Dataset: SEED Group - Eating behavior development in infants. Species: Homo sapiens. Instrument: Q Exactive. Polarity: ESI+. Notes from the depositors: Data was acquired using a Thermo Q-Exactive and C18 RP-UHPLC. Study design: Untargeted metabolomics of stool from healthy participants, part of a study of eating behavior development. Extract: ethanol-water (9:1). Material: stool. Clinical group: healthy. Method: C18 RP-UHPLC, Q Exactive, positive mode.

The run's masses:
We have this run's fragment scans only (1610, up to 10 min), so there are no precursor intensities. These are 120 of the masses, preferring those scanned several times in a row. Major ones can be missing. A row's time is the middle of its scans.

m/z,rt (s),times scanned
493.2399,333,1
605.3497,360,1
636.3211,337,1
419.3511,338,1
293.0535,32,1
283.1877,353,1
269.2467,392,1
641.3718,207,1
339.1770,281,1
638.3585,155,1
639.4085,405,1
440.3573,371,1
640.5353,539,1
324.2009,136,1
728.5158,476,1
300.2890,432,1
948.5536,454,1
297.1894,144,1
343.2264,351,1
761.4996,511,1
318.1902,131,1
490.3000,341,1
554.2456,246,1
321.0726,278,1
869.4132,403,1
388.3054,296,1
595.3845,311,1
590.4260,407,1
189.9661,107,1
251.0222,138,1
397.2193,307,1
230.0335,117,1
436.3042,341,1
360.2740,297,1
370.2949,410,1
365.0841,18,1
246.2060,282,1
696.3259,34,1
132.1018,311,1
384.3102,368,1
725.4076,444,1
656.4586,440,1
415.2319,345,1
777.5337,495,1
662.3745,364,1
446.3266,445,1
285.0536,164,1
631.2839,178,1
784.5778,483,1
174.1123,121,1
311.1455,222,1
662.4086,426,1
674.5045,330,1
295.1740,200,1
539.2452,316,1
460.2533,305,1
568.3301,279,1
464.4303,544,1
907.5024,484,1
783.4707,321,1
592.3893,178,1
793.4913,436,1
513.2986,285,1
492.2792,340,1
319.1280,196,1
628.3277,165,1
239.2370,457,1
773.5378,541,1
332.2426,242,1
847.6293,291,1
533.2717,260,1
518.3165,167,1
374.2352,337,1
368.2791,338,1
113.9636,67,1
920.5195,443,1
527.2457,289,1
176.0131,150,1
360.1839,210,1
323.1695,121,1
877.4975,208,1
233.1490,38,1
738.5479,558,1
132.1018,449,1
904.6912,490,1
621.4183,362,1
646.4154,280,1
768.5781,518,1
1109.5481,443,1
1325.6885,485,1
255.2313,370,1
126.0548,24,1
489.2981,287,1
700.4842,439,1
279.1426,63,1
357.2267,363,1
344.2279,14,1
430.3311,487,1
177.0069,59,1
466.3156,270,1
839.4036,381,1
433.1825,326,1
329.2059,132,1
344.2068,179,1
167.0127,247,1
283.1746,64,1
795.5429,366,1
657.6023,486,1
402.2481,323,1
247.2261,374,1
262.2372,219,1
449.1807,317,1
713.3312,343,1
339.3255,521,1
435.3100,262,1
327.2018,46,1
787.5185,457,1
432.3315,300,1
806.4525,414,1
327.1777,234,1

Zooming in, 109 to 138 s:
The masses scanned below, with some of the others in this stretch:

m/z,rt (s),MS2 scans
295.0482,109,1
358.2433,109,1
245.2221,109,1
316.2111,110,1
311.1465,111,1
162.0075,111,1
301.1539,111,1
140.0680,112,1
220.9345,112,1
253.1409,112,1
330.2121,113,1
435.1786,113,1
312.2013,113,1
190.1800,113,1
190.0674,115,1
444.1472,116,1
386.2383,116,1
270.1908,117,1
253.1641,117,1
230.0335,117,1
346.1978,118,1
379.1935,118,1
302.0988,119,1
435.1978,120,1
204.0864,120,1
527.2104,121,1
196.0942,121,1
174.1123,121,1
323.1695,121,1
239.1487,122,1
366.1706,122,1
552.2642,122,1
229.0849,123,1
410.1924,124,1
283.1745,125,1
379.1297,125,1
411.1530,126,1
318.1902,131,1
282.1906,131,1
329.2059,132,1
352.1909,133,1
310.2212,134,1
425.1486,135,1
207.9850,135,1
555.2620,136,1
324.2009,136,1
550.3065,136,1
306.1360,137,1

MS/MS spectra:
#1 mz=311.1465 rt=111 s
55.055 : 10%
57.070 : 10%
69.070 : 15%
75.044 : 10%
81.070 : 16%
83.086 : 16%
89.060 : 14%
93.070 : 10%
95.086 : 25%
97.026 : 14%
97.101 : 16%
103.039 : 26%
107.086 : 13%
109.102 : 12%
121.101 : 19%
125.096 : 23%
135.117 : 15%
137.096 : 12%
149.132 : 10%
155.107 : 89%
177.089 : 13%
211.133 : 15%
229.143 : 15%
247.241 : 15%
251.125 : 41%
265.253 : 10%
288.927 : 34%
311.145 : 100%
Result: Ion formula probably C14H24NaO6+. The call may need more than this one scan.
Annotated peaks:
  55.055 = C4H7+
  57.070 = C4H9+
  69.070 = C5H9+
  75.044 = C3H7O2+
  81.070 = C6H9+
  83.086 = C6H11+
  89.060 = C4H9O2+
  93.070 = C7H9+
  95.086 = C7H11+
  97.026 = C3H6NaO2+
  97.101 = C7H13+
  103.039 = C4H7O3+
  107.086 = C8H11+
  109.102 = C8H13+
  125.096 = C8H13O+
  135.117 = C10H15+
  137.096 = C9H13O+
  149.132 = C11H17+
  155.107 = C9H15O2+
  177.089 = C9H14NaO2+
  211.133 = C12H19O3+
  229.143 = C12H21O4+
  251.125 = C12H20NaO4+
  311.145 = C14H24NaO6+ (precursor)

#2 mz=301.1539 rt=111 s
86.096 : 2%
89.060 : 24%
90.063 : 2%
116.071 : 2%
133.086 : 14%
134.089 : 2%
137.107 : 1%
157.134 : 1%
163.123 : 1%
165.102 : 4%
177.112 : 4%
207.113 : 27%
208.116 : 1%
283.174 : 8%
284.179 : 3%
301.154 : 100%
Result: Ion formula probably C17H21N2O3+. Another ion of the same compound would help confirm this.
Annotated peaks:
  86.096 = C5H12N+
  116.071 = C5H10NO2+
  137.107 = C8H13N2+
  163.123 = C10H15N2+
  165.102 = C9H13N2O+
  207.113 = C11H15N2O2+
  301.154 = C17H21N2O3+ (precursor)

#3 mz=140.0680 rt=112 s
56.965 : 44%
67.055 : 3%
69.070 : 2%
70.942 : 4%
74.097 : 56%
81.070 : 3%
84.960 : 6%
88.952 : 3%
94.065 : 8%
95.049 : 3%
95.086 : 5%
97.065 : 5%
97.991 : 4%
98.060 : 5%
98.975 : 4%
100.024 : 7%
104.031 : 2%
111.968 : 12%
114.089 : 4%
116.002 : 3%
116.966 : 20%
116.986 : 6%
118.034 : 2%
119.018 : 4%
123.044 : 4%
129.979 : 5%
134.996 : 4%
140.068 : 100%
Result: The ion is C5H11NNaO2+. Another ion of the same compound would help confirm this. Much of the strong signal is not assigned to this ion.

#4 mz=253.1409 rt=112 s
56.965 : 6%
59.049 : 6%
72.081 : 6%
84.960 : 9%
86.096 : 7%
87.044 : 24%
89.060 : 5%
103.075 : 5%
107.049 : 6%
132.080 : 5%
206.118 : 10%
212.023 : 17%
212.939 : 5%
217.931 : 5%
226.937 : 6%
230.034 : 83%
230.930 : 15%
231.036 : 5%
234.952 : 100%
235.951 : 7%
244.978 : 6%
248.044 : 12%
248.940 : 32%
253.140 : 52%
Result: Ion formula probably C12H22NaO4+. The call may need more than this one scan. Much of the strong signal is not assigned to this ion.

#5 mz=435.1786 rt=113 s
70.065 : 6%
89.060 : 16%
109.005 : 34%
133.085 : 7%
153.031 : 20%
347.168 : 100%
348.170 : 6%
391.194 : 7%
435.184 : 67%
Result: Small ions: 89.060 C4H9O2+, 70.065 C4H8N+. Often a marker: 89.060 (polyethylene glycol unit); isomers are possible. No formula scored well. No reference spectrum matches.

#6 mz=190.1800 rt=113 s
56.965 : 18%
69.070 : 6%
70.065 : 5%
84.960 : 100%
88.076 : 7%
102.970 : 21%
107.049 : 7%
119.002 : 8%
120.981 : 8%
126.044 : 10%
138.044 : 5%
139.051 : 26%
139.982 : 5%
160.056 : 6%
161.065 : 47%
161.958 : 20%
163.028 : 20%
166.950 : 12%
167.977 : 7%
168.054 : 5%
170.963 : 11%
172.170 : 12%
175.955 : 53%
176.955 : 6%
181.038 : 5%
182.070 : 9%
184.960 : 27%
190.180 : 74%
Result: Likely formula C10H20O2 ([M+NH4]+, ion C10H24NO2+). Much of the strong signal is not assigned to this ion.

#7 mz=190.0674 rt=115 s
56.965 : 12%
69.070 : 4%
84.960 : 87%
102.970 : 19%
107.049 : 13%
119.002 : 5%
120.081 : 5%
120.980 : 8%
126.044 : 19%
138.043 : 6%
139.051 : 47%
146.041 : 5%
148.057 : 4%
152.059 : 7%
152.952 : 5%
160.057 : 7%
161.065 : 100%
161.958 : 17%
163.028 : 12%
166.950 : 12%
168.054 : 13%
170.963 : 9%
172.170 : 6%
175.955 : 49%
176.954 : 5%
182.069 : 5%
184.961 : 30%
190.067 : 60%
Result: No formula scored well. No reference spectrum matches.

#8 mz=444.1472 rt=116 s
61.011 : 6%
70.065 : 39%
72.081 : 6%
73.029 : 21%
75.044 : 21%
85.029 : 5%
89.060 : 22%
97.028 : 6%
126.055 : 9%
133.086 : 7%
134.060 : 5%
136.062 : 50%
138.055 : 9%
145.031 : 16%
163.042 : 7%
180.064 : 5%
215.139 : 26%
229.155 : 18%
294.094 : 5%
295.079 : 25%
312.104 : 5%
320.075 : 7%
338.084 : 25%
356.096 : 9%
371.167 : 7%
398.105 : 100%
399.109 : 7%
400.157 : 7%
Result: Mass differences fit C2H6O to 398.105. Small ions: 138.055 C7H8NO2+, 136.062 C5H6N5+, 126.055 C6H8NO2+, 97.028 C5H5O2+, 89.060 C4H9O2+, 85.029 C4H5O2+, 75.044 C3H7O2+, 73.029 C3H5O2+, 72.081 C4H10N+, 70.065 C4H8N+. Often a marker: 136.062 (protonated adenine), 89.060 (polyethylene glycol unit), 70.065 (proline immonium); isomers are possible. No formula scored well. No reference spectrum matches.

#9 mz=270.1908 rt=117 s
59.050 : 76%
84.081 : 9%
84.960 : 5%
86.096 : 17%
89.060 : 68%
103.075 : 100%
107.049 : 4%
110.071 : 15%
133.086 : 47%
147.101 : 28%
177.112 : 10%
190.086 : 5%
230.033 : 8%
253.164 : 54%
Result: [M+NH4]+ of C11H24O6, probably 2,5,8,11,14-Pentaoxahexadecan-16-ol, COCCOCCOCCOCCOCCO.
Chance of each structure for C11H24O6 [M+NH4]+:
  2,5,8,11,14-Pentaoxahexadecan-16-ol, COCCOCCOCCOCCOCCO (0.90)
  none of these (0.10)
Annotated peaks:
  59.050 = C3H7O+
  89.060 = C4H9O2+
  103.075 = C5H11O2+
  107.049 = C7H7O+
  147.101 = C7H15O3+
  177.112 = C8H17O4+
  253.164 = C11H25O6+

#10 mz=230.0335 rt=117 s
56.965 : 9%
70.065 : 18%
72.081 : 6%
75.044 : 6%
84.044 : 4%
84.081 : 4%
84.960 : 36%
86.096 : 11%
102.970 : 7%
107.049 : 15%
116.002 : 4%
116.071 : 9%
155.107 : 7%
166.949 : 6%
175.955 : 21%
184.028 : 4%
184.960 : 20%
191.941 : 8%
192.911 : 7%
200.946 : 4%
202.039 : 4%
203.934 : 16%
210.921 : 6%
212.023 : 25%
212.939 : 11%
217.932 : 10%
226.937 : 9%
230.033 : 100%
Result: Mass differences fit H2O to 212.023, CO to 202.039, CH2O2 to 184.028. Small ions: 84.044 C4H6NO+, 75.044 C3H7O2+, 72.081 C4H10N+, 70.065 C4H8N+. Often a marker: 70.065 (proline immonium); isomers are possible. No formula scored well. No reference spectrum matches.

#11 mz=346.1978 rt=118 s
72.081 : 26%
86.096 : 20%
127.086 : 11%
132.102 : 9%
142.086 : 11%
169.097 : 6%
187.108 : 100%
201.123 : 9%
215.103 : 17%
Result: [M+H]+ of C15H27N3O6; a weak lead is Asp-Val-Leu, CC(C)CC(NC(=O)C(NC(=O)C(N)CC(=O)O)C(C)C)C(=O)O or something close to it.
Chance of each structure for C15H27N3O6 [M+H]+:
  Asp-Val-Leu, CC(C)CC(NC(=O)C(NC(=O)C(N)CC(=O)O)C(C)C)C(=O)O (0.20)
  Asp-Val-Ile, CCC(C)C(NC(=O)C(NC(=O)C(N)CC(=O)O)C(C)C)C(=O)O (0.12)
  none of these (0.68)
Annotated peaks:
  72.081 = C4H10N+
  86.096 = C5H12N+
  127.086 = C6H11N2O+
  132.102 = C6H14NO2+
  142.086 = C7H12NO2+
  169.097 = C8H13N2O2+
  187.108 = C8H15N2O3+
  201.123 = C9H17N2O3+
  215.103 = C9H15N2O4+

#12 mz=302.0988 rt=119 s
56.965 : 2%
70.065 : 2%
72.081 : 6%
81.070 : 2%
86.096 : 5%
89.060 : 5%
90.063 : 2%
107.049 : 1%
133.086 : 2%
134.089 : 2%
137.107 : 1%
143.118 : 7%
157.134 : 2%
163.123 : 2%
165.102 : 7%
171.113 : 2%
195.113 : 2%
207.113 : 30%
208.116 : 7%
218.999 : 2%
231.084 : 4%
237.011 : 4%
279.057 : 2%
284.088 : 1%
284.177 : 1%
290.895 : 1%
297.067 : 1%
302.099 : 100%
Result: Ion formula probably C14H17NNaO5+. Another ion of the same compound would help confirm this.

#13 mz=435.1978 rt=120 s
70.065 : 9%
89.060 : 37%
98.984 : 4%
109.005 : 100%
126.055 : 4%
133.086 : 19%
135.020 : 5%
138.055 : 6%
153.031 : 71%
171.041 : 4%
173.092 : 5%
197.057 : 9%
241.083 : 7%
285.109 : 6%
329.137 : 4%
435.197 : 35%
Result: Small ions: 138.055 C7H8NO2+, 89.060 C4H9O2+, 70.065 C4H8N+. Often a marker: 89.060 (polyethylene glycol unit); isomers are possible. No formula scored well. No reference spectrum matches.

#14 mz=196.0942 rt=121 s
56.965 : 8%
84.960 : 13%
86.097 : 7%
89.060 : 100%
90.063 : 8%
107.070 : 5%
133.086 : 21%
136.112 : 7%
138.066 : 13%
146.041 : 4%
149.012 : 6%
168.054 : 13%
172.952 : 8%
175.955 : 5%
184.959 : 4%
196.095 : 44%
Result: Likely formula C8H15NO3 ([M+Na]+, ion C8H15NNaO3+). Another ion of the same compound would help confirm this.
Annotated peaks:
  86.097 = C5H12N+
  89.060 = C4H9O2+
  107.070 = C4H11O3+
  196.095 = C8H15NNaO3+ (precursor)

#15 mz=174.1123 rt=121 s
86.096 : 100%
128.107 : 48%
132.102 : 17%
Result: Comes out with scan 14, and the two masses fit one molecule, C8H15NO3, as [M+Na]+ there and [M+H]+ here. [M+H]+ of C8H15NO3; a weak lead is N-acetyl-l-leucine, CC(=O)NC(CC(C)C)C(=O)O or something close to it. Likely class: Carboxylic acids and derivatives.
Annotated peaks:
  86.096 = C5H12N+
  128.107 = C7H14NO+
  132.102 = C6H14NO2+

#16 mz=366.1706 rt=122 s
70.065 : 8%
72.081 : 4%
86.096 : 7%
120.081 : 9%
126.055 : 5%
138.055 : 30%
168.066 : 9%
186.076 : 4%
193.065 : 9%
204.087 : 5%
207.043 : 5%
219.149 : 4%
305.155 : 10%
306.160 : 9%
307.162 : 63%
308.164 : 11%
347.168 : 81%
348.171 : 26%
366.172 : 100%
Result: Small ions: 168.066 C8H10NO3+, 138.055 C7H8NO2+, 126.055 C6H8NO2+, 120.081 C8H10N+, 86.096 C5H12N+, 72.081 C4H10N+, 70.065 C4H8N+. No formula scored well. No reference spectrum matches.

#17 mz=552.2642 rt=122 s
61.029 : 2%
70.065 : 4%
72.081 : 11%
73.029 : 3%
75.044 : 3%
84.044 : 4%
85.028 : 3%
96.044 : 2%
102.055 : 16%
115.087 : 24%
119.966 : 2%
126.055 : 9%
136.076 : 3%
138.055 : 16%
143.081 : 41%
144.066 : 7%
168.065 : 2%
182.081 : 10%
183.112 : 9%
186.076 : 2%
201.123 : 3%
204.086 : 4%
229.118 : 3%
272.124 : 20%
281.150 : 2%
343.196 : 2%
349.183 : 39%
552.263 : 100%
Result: Small ions: 144.066 C6H10NO3+, 143.081 C6H11N2O2+, 138.055 C7H8NO2+, 136.076 C8H10NO+, 126.055 C6H8NO2+, 115.087 C5H11N2O+, 102.055 C4H8NO2+, 96.044 C5H6NO+, 85.028 C4H5O2+, 84.044 C4H6NO+, 75.044 C3H7O2+, 73.029 C3H5O2+, 72.081 C4H10N+, 70.065 C4H8N+, 61.029 C2H5O2+. No formula scored well. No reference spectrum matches.

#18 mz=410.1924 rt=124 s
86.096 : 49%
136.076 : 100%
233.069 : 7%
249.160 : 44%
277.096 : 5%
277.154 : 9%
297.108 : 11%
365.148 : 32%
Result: Likely formula C19H27N3O7 ([M+H]+, ion C19H28N3O7+).
Chance of each structure for C19H27N3O7 [M+H]+:
  Leu-Tyr-Asp, CC(C)CC(N)C(=O)NC(Cc1ccc(O)cc1)C(=O)NC(CC(=O)O)C(=O)O (0.13)
  Tyr-Leu-Asp, CC(C)CC(NC(=O)C(N)Cc1ccc(O)cc1)C(=O)NC(CC(=O)O)C(=O)O (0.04)
  none of these (0.83)
Annotated peaks:
  86.096 = C5H12N+
  136.076 = C8H10NO+
  249.160 = C14H21N2O2+
  277.096 = C17H13N2O2+
  277.154 = C15H21N2O3+
  297.108 = C13H17N2O6+
  365.148 = C18H23NO7+•

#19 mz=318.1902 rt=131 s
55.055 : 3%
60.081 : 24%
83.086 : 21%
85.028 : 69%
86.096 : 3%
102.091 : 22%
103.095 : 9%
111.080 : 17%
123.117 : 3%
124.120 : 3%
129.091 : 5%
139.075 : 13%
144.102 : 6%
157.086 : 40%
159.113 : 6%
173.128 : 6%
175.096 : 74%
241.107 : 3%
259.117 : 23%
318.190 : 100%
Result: Tentatively the lipid CAR 8:1;O2 (C15H27NO6, [M+H]+).
Annotated peaks:
  55.055 = C4H7+
  60.081 = C3H10N+
  83.086 = C6H11+
  85.028 = C4H5O2+
  86.096 = C5H12N+
  102.091 = C5H12NO+
  111.080 = C7H11O+
  123.117 = C9H15+
  129.091 = C7H13O2+
  139.075 = C8H11O2+
  144.102 = C7H14NO2+
  157.086 = C8H13O3+
  175.096 = C8H15O4+
  241.107 = C12H17O5+
  259.117 = C12H19O6+
  318.190 = C15H28NO6+ (precursor)

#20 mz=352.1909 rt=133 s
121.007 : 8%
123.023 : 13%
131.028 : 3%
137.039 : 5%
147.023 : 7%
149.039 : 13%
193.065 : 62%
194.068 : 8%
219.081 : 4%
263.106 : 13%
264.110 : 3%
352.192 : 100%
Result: Formula candidates: C22H26NO3+, score 0.76. The first would be C22H25NO3 as [M+H]+. Under C22H26NO3+: assigned ions: 263.106 C18H15O2+, 219.081 C16H11O+, 193.065 C14H9O+. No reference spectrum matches.

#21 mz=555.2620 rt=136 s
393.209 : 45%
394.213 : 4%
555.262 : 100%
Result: Likely formula C22H44O14 ([M+Na]+, ion C22H44NaO14+).
Chance of each structure for C22H44O14 [M+Na]+:
  OCCOCCOCCOCCOCCOCCOCCOCCOC1OC(CO)C(O)C(O)C1O (in silico) (0.18)
  none of these (0.82)
Annotated peaks:
  393.209 = C16H34NaO9+
  555.262 = C22H44NaO14+ (precursor)

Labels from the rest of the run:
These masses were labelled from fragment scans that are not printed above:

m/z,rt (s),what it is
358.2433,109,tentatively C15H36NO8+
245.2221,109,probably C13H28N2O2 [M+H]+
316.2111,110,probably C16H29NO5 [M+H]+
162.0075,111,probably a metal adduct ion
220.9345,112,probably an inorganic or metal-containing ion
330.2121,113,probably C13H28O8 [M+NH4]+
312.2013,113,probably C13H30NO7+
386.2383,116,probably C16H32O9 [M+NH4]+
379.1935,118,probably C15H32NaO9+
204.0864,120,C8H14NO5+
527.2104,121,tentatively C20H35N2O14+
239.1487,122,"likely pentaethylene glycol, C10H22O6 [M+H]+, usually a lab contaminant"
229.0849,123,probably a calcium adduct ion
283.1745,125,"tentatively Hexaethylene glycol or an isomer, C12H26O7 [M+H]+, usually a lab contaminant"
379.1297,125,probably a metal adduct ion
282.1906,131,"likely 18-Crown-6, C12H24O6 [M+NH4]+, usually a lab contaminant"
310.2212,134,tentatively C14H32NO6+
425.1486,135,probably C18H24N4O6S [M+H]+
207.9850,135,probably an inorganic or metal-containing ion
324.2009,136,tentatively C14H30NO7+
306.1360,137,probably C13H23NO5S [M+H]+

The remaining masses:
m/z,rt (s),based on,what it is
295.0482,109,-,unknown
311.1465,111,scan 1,tentatively C14H24NaO6+
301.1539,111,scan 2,tentatively C17H21N2O3+
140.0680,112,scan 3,probably C5H11NNaO2+ (the spectrum may be mixed)
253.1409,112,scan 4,tentatively C12H22NaO4+ (the spectrum may be mixed)
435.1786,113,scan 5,unknown
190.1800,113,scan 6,probably C10H20O2 [M+NH4]+ (the spectrum may be mixed)
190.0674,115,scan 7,unknown
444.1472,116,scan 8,unknown
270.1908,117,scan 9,"likely 2,5,8,11,14-Pentaoxahexadecan-16-ol, C11H24O6 [M+NH4]+, usually a lab contaminant"
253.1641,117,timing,"probably [M+H]+ of the molecule that gives 270.1908 (likely 2,5,8,11,14-Pentaoxahexadecan-16-ol), usually a lab contaminant"
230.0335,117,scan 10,unknown
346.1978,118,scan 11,"tentatively Asp-Val-Leu or an isomer, C15H27N3O6 [M+H]+"
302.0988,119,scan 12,tentatively C14H17NNaO5+
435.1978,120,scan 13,unknown
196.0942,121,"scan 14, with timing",probably [M+Na]+ of the molecule that gives 174.1123 (tentatively N-acetyl-l-leucine or an isomer)
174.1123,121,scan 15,"tentatively N-acetyl-l-leucine or an isomer, C8H15NO3 [M+H]+"
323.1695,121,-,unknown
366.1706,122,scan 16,unknown
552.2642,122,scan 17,unknown
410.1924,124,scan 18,probably C19H27N3O7 [M+H]+
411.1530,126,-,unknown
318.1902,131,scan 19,"tentatively CAR 8:1;O2, C15H27NO6 [M+H]+"
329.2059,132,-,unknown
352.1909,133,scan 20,unknown
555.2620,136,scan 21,"probably C22H44O14 [M+Na]+, in a PEG-type series, so probably a contaminant"
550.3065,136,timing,"probably [M+NH4]+ of the molecule that gives 555.2620 (C22H44O14), in a PEG-type series, so probably a contaminant"

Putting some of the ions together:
- At 117 s, 2 masses probably come from one molecule, likely 2,5,8,11,14-Pentaoxahexadecan-16-ol (C11H24O6), usually a lab contaminant: 270.1908 [M+NH4]+ and 253.1641 [M+H]+.
- At 121 s, 2 masses probably come from one molecule, tentatively N-acetyl-l-leucine or an isomer (C8H15NO3): 174.1123 [M+H]+ and 196.0942 [M+Na]+.
- At 136 s, 2 masses probably come from one molecule, C22H44O14, in a PEG-type series, so probably a contaminant: 555.2620 [M+Na]+ and 550.3065 [M+NH4]+.